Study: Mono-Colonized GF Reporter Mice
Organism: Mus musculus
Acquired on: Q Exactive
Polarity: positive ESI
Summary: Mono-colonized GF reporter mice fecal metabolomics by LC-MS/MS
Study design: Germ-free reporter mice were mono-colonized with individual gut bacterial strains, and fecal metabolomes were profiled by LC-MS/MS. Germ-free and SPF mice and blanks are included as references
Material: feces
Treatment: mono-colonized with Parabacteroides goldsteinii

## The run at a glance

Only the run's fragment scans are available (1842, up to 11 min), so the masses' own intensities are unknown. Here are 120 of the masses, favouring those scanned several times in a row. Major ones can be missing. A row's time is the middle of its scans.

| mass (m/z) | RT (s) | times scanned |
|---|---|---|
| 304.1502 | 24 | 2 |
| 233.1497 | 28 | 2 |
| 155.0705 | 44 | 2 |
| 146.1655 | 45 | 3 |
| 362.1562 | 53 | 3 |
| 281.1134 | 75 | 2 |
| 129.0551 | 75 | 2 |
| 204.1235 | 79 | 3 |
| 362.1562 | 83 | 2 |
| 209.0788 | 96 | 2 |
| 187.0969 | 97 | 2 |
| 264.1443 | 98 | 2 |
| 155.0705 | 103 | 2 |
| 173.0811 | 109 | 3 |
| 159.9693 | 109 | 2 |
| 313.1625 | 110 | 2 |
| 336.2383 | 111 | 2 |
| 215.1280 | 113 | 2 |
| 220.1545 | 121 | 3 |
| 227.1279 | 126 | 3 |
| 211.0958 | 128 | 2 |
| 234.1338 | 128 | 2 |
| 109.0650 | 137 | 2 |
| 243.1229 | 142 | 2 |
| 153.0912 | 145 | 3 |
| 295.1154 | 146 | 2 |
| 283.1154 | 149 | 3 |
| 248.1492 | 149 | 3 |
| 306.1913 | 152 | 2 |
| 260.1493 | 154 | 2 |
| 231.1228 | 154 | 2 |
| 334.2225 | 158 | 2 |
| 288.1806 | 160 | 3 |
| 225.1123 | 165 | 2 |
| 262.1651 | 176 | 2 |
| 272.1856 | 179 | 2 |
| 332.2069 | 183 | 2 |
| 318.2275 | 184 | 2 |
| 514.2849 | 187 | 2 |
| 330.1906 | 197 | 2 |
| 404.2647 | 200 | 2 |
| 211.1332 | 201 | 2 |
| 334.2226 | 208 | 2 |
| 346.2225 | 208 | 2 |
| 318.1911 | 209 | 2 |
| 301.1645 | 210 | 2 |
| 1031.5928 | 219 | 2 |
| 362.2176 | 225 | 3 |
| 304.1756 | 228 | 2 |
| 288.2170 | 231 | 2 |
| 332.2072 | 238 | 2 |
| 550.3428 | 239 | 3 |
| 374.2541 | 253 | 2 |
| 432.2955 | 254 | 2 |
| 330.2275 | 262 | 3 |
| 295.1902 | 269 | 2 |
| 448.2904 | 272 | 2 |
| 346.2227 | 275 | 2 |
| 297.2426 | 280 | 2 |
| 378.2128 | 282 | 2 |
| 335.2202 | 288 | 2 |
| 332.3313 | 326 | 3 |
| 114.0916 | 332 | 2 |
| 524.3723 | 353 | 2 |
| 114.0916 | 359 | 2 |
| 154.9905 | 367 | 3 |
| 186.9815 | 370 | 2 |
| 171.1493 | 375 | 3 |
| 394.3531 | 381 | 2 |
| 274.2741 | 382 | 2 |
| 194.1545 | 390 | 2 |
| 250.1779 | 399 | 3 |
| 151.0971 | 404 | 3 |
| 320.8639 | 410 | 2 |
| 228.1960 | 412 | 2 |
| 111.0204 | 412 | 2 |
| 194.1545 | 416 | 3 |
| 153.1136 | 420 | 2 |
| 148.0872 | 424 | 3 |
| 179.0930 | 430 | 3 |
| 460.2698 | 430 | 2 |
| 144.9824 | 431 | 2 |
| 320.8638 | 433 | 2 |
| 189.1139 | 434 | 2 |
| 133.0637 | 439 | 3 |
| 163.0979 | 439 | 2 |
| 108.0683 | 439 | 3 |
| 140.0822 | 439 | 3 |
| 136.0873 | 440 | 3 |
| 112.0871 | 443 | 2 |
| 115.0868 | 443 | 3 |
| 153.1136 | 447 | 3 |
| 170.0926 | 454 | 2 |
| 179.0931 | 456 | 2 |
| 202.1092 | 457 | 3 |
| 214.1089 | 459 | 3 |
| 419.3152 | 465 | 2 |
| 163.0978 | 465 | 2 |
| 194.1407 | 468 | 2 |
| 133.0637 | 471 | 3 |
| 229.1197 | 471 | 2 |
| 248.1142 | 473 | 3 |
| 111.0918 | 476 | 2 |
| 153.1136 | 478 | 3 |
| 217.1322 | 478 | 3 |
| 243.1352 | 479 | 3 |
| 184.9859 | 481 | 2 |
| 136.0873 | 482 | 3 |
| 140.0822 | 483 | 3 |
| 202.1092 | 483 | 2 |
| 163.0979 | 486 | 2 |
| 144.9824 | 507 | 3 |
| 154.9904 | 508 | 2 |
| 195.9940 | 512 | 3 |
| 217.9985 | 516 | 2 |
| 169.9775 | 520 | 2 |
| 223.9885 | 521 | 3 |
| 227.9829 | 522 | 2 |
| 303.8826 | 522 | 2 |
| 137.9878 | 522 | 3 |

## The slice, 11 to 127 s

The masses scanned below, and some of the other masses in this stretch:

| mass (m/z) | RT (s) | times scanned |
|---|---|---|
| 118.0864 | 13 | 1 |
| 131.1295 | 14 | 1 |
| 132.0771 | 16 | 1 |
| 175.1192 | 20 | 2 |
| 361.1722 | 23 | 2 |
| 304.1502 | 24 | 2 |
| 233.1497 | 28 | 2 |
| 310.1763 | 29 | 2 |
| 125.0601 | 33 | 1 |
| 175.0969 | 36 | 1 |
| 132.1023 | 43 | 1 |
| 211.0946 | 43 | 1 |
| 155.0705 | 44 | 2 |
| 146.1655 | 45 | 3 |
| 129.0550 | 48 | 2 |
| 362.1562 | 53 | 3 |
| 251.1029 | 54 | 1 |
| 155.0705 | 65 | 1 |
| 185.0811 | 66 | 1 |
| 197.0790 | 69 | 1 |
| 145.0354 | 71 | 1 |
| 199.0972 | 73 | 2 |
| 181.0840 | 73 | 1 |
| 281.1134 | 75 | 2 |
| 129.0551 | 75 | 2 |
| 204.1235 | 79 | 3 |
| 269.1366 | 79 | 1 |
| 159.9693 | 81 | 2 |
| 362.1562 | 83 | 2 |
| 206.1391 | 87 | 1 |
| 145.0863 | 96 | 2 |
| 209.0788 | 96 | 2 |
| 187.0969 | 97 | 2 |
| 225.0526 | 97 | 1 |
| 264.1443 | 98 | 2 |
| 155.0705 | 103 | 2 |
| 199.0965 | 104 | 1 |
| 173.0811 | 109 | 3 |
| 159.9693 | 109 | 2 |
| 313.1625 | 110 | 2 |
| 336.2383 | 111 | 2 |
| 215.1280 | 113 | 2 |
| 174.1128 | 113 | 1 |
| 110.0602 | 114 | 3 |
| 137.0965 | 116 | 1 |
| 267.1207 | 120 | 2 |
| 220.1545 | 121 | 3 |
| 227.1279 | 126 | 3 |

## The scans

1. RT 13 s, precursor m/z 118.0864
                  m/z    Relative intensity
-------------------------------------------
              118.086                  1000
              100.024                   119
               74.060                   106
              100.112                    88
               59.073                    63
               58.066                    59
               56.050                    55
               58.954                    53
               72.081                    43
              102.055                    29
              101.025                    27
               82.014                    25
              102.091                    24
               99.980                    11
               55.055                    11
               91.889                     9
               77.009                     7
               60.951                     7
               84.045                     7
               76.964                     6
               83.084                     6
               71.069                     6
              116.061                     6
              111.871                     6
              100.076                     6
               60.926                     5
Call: Ion formula C5H12NO2+; adduct and structure open.
Assigned peaks:
  118.086 = C5H12NO2+ precursor
  102.055 = C4H8NO2+ (loss of CH4)
  100.076 = C5H10NO+ (loss of H2O)
  84.045 = C4H6NO+
  74.060 = C3H8NO+ (loss of C2H4O)
  72.081 = C4H10N+ (loss of CH2O2)
  58.066 = C3H8N+ (loss of C2H4O2)
  56.050 = C3H6N+ (loss of C2H6O2)
  55.055 = C4H7+ (loss of CH5NO2)

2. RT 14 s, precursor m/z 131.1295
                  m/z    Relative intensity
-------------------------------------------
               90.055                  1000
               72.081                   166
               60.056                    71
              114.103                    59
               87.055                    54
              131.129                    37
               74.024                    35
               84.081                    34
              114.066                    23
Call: Likely Agmatine, N=C(N)NCCCCN (C5H14N4, [M+H]+). Some main peaks are unassigned, so the spectrum may be mixed.

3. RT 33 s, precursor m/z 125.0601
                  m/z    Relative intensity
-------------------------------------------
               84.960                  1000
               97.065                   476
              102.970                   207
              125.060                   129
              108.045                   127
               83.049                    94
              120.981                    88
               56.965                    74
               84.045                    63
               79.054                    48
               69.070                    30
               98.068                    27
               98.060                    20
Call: Ion formula C7H9O2+; adduct and structure open. Some main peaks are unassigned, so the spectrum may be mixed.

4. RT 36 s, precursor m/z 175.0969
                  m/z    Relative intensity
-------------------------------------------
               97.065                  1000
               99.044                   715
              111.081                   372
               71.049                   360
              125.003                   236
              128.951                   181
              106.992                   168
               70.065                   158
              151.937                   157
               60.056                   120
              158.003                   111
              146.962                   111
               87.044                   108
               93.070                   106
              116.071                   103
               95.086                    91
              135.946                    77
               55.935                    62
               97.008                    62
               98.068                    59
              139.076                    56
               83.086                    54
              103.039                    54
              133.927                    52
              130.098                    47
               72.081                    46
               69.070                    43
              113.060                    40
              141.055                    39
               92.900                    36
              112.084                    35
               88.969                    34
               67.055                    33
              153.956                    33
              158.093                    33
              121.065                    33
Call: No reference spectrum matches. No formula scored well. Losses from the precursor: CH2O2 + H2O to 111.081. Small ions: 116.071 C5H10NO2+, 111.081 C7H11O+, 103.039 C4H7O3+, 99.044 C5H7O2+, 97.065 C6H9O+, 95.086 C7H11+, 87.044 C4H7O2+, 83.086 C6H11+, 71.049 C4H7O+, 70.065 C4H8N+. Commonly read as 70.065 (proline immonium), though other structures fit.

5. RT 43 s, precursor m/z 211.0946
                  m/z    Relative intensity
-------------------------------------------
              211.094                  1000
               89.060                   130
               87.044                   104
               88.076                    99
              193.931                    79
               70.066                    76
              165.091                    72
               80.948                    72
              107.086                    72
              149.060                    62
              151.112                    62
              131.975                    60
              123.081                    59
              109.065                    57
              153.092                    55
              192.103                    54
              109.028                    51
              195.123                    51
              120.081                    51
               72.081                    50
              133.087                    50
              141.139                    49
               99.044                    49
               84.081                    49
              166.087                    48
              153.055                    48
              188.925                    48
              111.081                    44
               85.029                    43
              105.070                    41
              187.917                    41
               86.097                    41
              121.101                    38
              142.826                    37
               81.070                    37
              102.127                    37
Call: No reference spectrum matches. No formula scored well. Small ions: 166.087 C9H12NO2+, 153.055 C8H9O3+, 133.087 C6H13O3+, 120.081 C8H10N+, 111.081 C7H11O+, 109.065 C7H9O+, 109.028 C6H5O2+, 99.044 C5H7O2+, 89.060 C4H9O2+, 88.076 C4H10NO+, 87.044 C4H7O2+, 85.029 C4H5O2+, 81.070 C6H9+, 72.081 C4H10N+, 70.066 C4H8N+. Commonly read as 133.087 (polyethylene glycol unit), 120.081 (phenylalanine immonium), 89.060 (polyethylene glycol unit), though other structures fit.

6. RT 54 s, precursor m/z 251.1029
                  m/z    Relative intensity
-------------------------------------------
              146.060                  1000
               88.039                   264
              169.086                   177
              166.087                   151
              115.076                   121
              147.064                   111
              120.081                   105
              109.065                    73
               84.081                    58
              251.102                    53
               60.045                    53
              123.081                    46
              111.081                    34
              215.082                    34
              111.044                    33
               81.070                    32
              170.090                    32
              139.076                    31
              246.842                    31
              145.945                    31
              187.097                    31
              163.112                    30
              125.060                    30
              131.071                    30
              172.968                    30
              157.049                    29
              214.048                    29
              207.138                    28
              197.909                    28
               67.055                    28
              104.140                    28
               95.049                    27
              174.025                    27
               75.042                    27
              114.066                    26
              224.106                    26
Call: Likely formula C12H14N2O4 ([M+H]+, ion C12H15N2O4+).
Assigned peaks:
  251.102 = C12H15N2O4+ precursor
  169.086 = C9H13O3+ (loss of C3H2N2O)
  166.087 = C9H12NO2+ (loss of C3H3NO2)
  146.060 = C9H8NO+
  120.081 = C8H10N+
  115.076 = C6H11O2+
  109.065 = C7H9O+
  88.039 = C3H6NO2+
  84.081 = C5H10N+
  60.045 = C2H6NO+

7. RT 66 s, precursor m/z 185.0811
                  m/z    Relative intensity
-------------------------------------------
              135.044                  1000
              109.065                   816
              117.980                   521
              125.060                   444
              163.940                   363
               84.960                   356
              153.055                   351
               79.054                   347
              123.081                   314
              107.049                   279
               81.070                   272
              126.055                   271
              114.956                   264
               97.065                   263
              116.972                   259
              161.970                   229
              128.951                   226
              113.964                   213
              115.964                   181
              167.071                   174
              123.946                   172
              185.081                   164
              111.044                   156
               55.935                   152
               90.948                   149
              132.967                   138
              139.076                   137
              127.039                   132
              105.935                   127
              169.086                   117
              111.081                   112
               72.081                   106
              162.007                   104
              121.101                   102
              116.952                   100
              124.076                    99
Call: Likely formula C9H12O4 ([M+H]+, ion C9H13O4+).
Assigned peaks:
  185.081 = C9H13O4+ precursor
  167.071 = C9H11O3+ (loss of H2O)
  153.055 = C8H9O3+ (loss of CH4O)
  139.076 = C8H11O2+ (loss of CH2O2)
  135.044 = C8H7O2+
  127.039 = C6H7O3+ (loss of C3H6O)
  125.060 = C7H9O2+ (loss of C2H4O2)
  111.081 = C7H11O+ (loss of C2H2O3)
  111.044 = C6H7O2+ (loss of C3H6O2)
  109.065 = C7H9O+ (loss of C2H4O3)
  107.049 = C7H7O+ (loss of C2H6O3)
  97.065 = C6H9O+ (loss of C3H4O3)
  81.070 = C6H9+
  79.054 = C6H7+

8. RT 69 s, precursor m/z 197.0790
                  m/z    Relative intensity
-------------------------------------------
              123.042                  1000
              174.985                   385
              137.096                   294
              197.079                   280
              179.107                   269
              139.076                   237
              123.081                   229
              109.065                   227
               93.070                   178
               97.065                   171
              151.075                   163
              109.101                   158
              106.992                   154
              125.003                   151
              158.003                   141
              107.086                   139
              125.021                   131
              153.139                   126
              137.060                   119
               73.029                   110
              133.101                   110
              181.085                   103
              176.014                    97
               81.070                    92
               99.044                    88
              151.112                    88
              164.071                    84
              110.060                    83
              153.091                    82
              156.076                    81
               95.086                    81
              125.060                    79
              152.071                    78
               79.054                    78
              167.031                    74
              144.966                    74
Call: Ion formula probably C8H14NaO4+. The call may need more than this one scan.
Assigned peaks:
  197.079 = C8H14NaO4+ precursor
  167.031 = C6H8NaO4+ (loss of C2H6)
  139.076 = C8H11O2+
  137.060 = C8H9O2+
  125.060 = C7H9O2+
  125.021 = C4H6NaO3+ (loss of C4H8O)
  123.042 = C5H8NaO2+ (loss of C3H6O2)
  109.065 = C7H9O+
  99.044 = C5H7O2+ (loss of C3H7NaO2)
  97.065 = C6H9O+
  95.086 = C7H11+
  93.070 = C7H9+
  81.070 = C6H9+
  79.054 = C6H7+
  73.029 = C3H5O2+

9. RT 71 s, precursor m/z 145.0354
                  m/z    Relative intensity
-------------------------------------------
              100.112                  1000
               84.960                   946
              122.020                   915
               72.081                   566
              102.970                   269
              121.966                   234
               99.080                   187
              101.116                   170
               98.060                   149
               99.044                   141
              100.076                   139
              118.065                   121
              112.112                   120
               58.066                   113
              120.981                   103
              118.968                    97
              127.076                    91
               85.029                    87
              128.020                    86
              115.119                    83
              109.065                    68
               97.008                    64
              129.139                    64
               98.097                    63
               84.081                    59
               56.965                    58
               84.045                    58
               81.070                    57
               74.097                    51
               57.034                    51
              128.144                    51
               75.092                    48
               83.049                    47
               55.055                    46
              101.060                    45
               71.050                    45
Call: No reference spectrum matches. No formula scored well. Small ions: 99.044 C5H7O2+, 85.029 C4H5O2+, 84.045 C4H6NO+.

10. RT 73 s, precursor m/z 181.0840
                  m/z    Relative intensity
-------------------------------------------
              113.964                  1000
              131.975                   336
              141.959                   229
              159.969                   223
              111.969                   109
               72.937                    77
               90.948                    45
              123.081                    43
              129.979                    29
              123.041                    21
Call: Reads as inorganic or metal-containing ion.

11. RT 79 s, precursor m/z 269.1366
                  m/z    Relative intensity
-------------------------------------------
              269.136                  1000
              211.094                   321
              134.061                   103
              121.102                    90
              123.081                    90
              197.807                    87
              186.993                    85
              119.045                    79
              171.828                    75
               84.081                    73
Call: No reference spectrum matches. No formula scored well. Small ions: 84.081 C5H10N+. Commonly read as 84.081 (lysine or pipecolate immonium), though other structures fit.

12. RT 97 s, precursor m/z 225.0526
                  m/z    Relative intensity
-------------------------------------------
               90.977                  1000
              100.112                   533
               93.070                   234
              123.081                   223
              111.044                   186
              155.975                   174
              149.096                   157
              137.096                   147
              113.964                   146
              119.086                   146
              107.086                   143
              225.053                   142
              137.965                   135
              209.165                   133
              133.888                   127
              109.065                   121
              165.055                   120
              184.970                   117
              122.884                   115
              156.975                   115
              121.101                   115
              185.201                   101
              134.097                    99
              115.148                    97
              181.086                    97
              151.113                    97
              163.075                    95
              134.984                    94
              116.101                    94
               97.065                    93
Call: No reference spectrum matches. No formula scored well. Small ions: 111.044 C6H7O2+, 97.065 C6H9O+.

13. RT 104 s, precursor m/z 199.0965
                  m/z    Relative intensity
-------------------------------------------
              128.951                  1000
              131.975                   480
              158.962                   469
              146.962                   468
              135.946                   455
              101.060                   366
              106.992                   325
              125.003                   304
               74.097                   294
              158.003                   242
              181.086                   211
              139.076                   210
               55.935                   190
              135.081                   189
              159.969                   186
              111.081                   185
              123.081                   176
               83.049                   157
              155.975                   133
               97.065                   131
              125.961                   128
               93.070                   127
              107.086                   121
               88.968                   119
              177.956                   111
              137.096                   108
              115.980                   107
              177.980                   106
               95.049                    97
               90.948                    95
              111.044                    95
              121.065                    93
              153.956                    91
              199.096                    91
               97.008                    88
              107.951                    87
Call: Ion formula C10H15O4+; adduct and structure open. This scan alone may not settle the call. Some main peaks are unassigned, so the spectrum may be mixed.

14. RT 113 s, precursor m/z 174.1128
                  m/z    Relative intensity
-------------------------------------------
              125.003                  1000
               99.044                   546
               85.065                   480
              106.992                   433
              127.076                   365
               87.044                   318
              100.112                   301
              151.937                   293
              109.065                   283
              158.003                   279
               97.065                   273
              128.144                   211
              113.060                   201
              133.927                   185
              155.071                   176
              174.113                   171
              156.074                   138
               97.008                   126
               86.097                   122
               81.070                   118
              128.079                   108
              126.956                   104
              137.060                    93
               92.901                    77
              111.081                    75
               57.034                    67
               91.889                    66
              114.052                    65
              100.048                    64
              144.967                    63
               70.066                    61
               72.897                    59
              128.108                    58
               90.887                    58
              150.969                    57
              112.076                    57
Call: Ion formula C8H16NO3+; adduct and structure open.

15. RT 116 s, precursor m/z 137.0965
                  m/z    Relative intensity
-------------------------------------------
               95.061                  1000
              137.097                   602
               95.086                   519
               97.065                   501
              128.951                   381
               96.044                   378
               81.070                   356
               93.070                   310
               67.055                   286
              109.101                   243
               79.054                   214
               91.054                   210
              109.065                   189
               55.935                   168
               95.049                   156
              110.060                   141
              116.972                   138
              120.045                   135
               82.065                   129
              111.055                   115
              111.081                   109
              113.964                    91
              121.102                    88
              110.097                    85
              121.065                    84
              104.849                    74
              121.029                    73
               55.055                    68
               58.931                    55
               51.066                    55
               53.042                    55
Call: Ion formula C9H13O+; adduct and structure open.
Assigned peaks:
  137.097 = C9H13O+ precursor
  121.065 = C8H9O+ (loss of CH4)
  111.081 = C7H11O+ (loss of C2H2)
  109.101 = C8H13+ (loss of CO)
  109.065 = C7H9O+ (loss of C2H4)
  97.065 = C6H9O+ (loss of C3H4)
  95.086 = C7H11+ (loss of C2H2O)
  95.049 = C6H7O+ (loss of C3H6)
  93.070 = C7H9+ (loss of C2H4O)
  91.054 = C7H7+ (loss of C2H6O)
  81.070 = C6H9+ (loss of C3H4O)
  79.054 = C6H7+ (loss of C3H6O)
  67.055 = C5H7+ (loss of C4H6O)
  55.055 = C4H7+ (loss of C5H6O)

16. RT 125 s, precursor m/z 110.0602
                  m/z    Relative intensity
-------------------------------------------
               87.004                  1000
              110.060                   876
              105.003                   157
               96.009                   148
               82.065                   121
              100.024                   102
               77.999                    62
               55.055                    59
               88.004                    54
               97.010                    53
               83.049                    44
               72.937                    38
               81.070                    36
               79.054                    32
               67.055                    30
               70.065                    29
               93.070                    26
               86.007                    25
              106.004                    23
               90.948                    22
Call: Ion formula C6H8NO+; adduct and structure open. This scan alone may not settle the call. Some main peaks are unassigned, so the spectrum may be mixed.

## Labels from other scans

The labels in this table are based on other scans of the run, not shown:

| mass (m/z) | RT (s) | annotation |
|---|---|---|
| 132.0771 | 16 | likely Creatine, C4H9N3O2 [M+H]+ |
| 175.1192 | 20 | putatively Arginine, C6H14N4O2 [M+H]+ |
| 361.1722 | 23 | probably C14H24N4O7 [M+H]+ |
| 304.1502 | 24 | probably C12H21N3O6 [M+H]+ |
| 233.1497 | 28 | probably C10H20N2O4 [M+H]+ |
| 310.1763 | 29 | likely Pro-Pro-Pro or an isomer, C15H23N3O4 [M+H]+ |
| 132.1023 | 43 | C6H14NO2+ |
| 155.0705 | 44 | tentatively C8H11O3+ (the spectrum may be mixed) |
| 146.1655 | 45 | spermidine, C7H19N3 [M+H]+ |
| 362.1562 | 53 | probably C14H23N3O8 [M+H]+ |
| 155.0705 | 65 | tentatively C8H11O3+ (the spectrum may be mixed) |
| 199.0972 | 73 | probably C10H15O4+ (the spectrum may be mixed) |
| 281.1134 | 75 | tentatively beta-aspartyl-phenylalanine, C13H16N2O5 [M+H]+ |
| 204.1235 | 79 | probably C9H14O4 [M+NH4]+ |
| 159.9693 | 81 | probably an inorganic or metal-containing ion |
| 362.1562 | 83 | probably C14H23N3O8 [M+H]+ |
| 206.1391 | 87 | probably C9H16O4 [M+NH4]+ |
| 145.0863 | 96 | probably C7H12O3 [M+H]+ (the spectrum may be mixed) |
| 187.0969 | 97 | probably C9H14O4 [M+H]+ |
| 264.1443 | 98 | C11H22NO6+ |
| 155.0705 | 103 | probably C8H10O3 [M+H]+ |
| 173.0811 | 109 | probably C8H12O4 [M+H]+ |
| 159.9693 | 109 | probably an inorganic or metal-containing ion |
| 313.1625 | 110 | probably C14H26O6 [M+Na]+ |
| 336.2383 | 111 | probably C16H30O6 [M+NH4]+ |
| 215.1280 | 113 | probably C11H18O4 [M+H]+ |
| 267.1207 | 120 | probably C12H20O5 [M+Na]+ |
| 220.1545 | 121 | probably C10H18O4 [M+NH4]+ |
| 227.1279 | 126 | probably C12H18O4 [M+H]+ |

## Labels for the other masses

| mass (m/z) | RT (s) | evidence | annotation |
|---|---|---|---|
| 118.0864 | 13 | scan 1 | C5H12NO2+ |
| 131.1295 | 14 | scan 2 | likely Agmatine, C5H14N4 [M+H]+ (the spectrum may be mixed) |
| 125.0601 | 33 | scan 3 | probably C7H9O2+ (the spectrum may be mixed) |
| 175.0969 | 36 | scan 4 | not assigned |
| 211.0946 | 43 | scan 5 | not assigned |
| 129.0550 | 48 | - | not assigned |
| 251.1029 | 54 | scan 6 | probably C12H14N2O4 [M+H]+ |
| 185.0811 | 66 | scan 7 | probably C9H12O4 [M+H]+ |
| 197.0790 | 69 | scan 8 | tentatively C8H14NaO4+ |
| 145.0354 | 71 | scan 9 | not assigned |
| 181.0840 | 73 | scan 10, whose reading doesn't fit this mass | not assigned |
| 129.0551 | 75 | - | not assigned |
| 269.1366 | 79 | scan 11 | not assigned |
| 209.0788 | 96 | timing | probably [M+Na]+ of the molecule that gives 187.0969 (C9H14O4) |
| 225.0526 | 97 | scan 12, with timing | probably [M+K]+ of the molecule that gives 187.0969 (C9H14O4) |
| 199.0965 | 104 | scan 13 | probably C10H15O4+ (the spectrum may be mixed) |
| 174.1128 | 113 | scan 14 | probably C8H16NO3+ |
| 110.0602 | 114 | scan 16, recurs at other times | probably C6H8NO+ (the spectrum may be mixed) (perhaps background, or a peak's tail) |
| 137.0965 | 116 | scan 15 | C9H13O+ |

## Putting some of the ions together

- At 97 s, 3 masses probably come from one molecule, C9H14O4: 187.0969 [M+H]+, 209.0788 [M+Na]+ and 225.0526 [M+K]+.